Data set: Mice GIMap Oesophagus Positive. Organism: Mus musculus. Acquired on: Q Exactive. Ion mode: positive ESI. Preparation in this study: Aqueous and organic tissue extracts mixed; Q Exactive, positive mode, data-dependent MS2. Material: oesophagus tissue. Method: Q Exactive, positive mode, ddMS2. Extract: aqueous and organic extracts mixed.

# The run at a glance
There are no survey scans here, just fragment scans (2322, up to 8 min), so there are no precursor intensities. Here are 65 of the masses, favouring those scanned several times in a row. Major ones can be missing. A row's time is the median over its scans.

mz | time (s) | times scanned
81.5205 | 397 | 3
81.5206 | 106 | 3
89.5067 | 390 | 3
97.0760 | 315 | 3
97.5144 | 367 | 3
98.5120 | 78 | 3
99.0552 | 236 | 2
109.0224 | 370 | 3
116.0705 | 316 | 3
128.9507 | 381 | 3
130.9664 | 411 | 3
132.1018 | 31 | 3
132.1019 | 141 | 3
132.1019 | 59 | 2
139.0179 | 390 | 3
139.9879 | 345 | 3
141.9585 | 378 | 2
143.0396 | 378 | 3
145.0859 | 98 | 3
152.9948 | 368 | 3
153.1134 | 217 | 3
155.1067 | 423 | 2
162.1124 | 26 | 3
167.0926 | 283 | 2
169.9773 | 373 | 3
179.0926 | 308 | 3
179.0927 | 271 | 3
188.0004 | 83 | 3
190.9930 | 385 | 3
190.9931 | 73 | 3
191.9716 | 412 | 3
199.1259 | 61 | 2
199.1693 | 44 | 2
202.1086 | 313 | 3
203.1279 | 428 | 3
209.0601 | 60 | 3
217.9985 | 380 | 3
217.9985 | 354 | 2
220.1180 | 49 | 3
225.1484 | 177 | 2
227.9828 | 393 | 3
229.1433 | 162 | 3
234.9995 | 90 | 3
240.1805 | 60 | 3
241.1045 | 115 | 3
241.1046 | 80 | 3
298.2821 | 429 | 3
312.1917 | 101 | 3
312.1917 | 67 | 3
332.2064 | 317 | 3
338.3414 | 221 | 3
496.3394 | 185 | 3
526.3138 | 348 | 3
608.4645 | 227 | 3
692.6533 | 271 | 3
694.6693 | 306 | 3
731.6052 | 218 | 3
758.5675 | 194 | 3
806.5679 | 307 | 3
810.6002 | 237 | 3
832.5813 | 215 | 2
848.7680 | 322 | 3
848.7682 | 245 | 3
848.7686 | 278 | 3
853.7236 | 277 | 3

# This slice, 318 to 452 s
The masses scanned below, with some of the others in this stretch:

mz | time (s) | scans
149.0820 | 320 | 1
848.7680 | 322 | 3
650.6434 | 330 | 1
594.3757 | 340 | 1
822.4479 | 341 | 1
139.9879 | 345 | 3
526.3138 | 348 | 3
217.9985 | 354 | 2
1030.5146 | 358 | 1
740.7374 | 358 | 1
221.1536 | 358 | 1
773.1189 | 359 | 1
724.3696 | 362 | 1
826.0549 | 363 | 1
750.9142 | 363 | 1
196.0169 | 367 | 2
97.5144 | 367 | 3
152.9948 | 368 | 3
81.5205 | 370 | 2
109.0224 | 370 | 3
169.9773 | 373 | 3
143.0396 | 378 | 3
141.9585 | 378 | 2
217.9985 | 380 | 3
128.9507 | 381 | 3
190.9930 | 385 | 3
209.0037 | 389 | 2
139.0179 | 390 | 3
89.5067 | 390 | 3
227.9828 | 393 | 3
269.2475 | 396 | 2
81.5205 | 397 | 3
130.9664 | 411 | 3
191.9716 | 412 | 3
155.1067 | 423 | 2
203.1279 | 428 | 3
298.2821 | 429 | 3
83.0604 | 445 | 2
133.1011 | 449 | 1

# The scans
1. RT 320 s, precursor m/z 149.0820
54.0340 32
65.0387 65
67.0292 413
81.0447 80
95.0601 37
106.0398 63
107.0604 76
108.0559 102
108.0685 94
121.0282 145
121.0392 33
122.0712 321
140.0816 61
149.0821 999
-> Ion C7H9N4+, likely [M+H]+ of C7H8N4; structure open. Estimated probability 0.85.
Candidates for C7H8N4 [M+H]+, with the chance of each:
- 5,7-dimethyl-[1,2,4]triazolo[1,5-a]pyrimidine, Cc1cc(C)n2ncnc2n1: 12%
- (4,6-Dimethylpyrimidin-2-yl)cyanamide, Cc1cc(C)nc(NC#N)n1: 6%
- 5,7-Dimethyl-[1,2,4]triazolo[4,3-a]pyrimidine, Cc1cc(C)n2cnnc2n1: 4%
- something else: 78%
Annotated peaks:
- 54.0340 C3H4N+ (loss of C4H5N3)
- 65.0387 C5H5+ (loss of C2H4N4)
- 67.0292 C3H3N2+ (loss of C4H6N2)
- 81.0447 C4H5N2+ (loss of C3H4N2)
- 95.0601 C5H7N2+ (loss of C2H2N2)
- 106.0398 C5H4N3+ (loss of C2H5N)
- 107.0604 C6H7N2+ (loss of CH2N2)
- 108.0559 C5H6N3+ (loss of C2H3N)
- 108.0685 C6H8N2+•
- 122.0712 C6H8N3+ (loss of HCN)
- 149.0821 C7H9N4+ precursor

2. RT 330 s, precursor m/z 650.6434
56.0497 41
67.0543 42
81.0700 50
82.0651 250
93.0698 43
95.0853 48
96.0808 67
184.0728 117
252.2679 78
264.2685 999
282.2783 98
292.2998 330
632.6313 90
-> ceramide; Cer 42:1;O2; C42H83NO3; [M+H]+.
Annotated peaks:
- 56.0497 C3H6N+
- 67.0543 C5H7+
- 81.0700 C6H9+
- 82.0651 C5H8N+
- 93.0698 C7H9+
- 95.0853 C7H11+
- 96.0808 C6H10N+
- 252.2679 C17H34N+
- 264.2685 C18H34N+
- 282.2783 C18H36NO+
- 292.2998 C20H38N+

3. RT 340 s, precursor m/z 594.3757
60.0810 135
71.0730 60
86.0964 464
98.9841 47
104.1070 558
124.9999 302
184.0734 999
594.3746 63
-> Ion formula C29H57NO9P+; adduct and structure open. Estimated probability 1.00. Class: Glycerophospholipids.
Annotated peaks:
- 60.0810 C3H10N+
- 86.0964 C5H12N+
- 98.9841 H4O4P+
- 104.1070 C5H14NO+
- 124.9999 C2H6O4P+
- 184.0734 C5H15NO4P+
- 594.3746 C29H57NO9P+ precursor

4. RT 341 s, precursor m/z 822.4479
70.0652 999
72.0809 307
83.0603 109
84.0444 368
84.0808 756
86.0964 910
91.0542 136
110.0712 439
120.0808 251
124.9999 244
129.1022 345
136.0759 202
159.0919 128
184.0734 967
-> By mass alone: 159.0919 C10H11N2+, 136.0759 C8H10NO+, 129.1022 C6H13N2O+, 120.0808 C8H10N+, 110.0712 C5H8N3+, 91.0542 C7H7+, 86.0964 C5H12N+, 84.0808 C5H10N+, 84.0444 C4H6NO+, 83.0603 C4H7N2+, 72.0809 C4H10N+, 70.0652 C4H8N+. Possible markers: 136.0759 (tyrosine immonium), 120.0808 (phenylalanine immonium), 110.0712 (histidine immonium).

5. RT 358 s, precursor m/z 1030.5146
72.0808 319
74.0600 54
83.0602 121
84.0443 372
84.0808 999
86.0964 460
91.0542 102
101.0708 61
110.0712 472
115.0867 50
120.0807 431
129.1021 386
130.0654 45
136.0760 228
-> By mass alone: 136.0760 C8H10NO+, 129.1021 C6H13N2O+, 120.0807 C8H10N+, 110.0712 C5H8N3+, 101.0708 C4H9N2O+, 91.0542 C7H7+, 86.0964 C5H12N+, 84.0808 C5H10N+, 84.0443 C4H6NO+, 83.0602 C4H7N2+, 74.0600 C3H8NO+, 72.0808 C4H10N+. Possible markers: 136.0760 (tyrosine immonium), 120.0807 (phenylalanine immonium), 110.0712 (histidine immonium).

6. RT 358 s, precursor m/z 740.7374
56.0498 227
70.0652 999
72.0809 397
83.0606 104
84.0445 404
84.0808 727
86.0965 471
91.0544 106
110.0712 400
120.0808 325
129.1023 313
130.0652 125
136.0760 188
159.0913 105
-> By mass alone: 159.0913 C10H11N2+, 136.0760 C8H10NO+, 130.0652 C9H8N+, 129.1023 C6H13N2O+, 120.0808 C8H10N+, 110.0712 C5H8N3+, 91.0544 C7H7+, 86.0965 C5H12N+, 84.0808 C5H10N+, 84.0445 C4H6NO+, 83.0606 C4H7N2+, 72.0809 C4H10N+, 70.0652 C4H8N+, 56.0498 C3H6N+. Possible markers: 136.0760 (tyrosine immonium), 120.0808 (phenylalanine immonium), 110.0712 (histidine immonium).

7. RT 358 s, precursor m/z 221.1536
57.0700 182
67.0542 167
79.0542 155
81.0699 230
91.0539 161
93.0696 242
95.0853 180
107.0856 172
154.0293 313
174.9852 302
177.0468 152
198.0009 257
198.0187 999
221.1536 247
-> Best ion formula, uncertain: C14H21O2+.

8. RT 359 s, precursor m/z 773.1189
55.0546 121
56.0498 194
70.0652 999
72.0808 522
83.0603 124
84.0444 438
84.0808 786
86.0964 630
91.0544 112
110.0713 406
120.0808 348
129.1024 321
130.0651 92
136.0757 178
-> By mass alone: 136.0757 C8H10NO+, 130.0651 C9H8N+, 129.1024 C6H13N2O+, 120.0808 C8H10N+, 110.0713 C5H8N3+, 91.0544 C7H7+, 86.0964 C5H12N+, 84.0808 C5H10N+, 84.0444 C4H6NO+, 83.0603 C4H7N2+, 72.0808 C4H10N+, 70.0652 C4H8N+, 56.0498 C3H6N+, 55.0546 C4H7+. Possible markers: 136.0757 (tyrosine immonium), 120.0808 (phenylalanine immonium), 110.0713 (histidine immonium).

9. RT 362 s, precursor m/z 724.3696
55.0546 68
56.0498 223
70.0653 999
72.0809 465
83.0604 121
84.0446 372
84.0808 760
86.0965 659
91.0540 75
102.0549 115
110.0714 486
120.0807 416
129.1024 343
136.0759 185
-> By mass alone: 136.0759 C8H10NO+, 129.1024 C6H13N2O+, 120.0807 C8H10N+, 110.0714 C5H8N3+, 102.0549 C4H8NO2+, 91.0540 C7H7+, 86.0965 C5H12N+, 84.0808 C5H10N+, 84.0446 C4H6NO+, 83.0604 C4H7N2+, 72.0809 C4H10N+, 70.0653 C4H8N+, 56.0498 C3H6N+, 55.0546 C4H7+. Possible markers: 136.0759 (tyrosine immonium), 120.0807 (phenylalanine immonium), 110.0714 (histidine immonium). Tentative formulas, best first: C41H50N5O7+, score 0.09.

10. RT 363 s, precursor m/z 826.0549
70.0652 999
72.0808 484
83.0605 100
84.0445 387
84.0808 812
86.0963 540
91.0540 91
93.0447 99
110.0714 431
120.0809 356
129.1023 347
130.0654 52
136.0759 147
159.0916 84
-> By mass alone: 159.0916 C10H11N2+, 136.0759 C8H10NO+, 130.0654 C9H8N+, 129.1023 C6H13N2O+, 120.0809 C8H10N+, 110.0714 C5H8N3+, 93.0447 C5H5N2+, 91.0540 C7H7+, 86.0963 C5H12N+, 84.0808 C5H10N+, 84.0445 C4H6NO+, 83.0605 C4H7N2+, 72.0808 C4H10N+, 70.0652 C4H8N+. Possible markers: 120.0809 (phenylalanine immonium), 110.0714 (histidine immonium), 86.0963 (leucine or isoleucine immonium).

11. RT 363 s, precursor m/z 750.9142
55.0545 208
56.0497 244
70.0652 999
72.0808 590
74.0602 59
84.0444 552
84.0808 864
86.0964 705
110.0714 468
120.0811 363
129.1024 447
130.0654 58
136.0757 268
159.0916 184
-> By mass alone: 159.0916 C10H11N2+, 136.0757 C8H10NO+, 130.0654 C9H8N+, 129.1024 C6H13N2O+, 120.0811 C8H10N+, 110.0714 C5H8N3+, 86.0964 C5H12N+, 84.0808 C5H10N+, 84.0444 C4H6NO+, 74.0602 C3H8NO+, 72.0808 C4H10N+, 70.0652 C4H8N+, 56.0497 C3H6N+, 55.0545 C4H7+. Possible markers: 159.0916 (tryptophan immonium), 136.0757 (tyrosine immonium), 120.0811 (phenylalanine immonium).

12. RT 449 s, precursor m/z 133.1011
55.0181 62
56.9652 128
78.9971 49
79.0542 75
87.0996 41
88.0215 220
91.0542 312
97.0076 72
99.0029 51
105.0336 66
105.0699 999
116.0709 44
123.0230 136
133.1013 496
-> Ion formula C10H13+; adduct and structure open. Estimated probability 1.00.
Annotated peaks:
- 79.0542 C6H7+ (loss of C4H6)
- 91.0542 C7H7+ (loss of C3H6)
- 105.0699 C8H9+ (loss of C2H4)
- 133.1013 C10H13+ precursor

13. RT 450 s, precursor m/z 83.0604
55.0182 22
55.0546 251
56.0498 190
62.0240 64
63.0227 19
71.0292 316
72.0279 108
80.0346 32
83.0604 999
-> Ion C4H7N2+, likely [M+H]+ of C4H6N2; structure open.

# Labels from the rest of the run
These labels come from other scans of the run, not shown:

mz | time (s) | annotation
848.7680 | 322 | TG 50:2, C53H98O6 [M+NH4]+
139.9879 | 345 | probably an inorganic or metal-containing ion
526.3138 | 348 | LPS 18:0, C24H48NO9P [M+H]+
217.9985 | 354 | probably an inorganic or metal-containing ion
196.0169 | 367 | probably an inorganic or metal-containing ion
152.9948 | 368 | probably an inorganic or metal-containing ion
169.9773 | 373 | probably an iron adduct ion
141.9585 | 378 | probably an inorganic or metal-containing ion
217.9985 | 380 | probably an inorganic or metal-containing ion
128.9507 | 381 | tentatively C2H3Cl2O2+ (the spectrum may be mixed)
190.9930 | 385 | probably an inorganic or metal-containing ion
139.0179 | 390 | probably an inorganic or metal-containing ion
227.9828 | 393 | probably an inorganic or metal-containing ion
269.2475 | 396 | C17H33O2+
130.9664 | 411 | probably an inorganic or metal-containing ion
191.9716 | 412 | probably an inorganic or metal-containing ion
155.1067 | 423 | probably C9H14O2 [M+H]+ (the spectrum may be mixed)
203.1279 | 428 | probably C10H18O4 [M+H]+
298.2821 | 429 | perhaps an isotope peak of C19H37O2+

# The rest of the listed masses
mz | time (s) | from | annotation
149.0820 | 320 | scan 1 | probably C7H8N4 [M+H]+
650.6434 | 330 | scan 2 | Cer 42:1;O2, C42H83NO3 [M+H]+
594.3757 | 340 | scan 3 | C29H57NO9P+
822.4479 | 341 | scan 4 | unknown
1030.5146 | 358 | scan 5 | unknown
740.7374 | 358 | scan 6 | unknown
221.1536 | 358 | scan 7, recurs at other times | tentatively C14H21O2+ (perhaps background, or a peak's tail)
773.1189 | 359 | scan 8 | unknown
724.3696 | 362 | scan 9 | unknown
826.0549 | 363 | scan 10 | unknown
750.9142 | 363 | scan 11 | unknown
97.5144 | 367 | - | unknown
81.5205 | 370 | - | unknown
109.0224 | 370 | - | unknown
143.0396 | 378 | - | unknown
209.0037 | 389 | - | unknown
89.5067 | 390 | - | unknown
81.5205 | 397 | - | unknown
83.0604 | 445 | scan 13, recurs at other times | probably C4H6N2 [M+H]+ (perhaps background, or a peak's tail)
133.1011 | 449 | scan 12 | C10H13+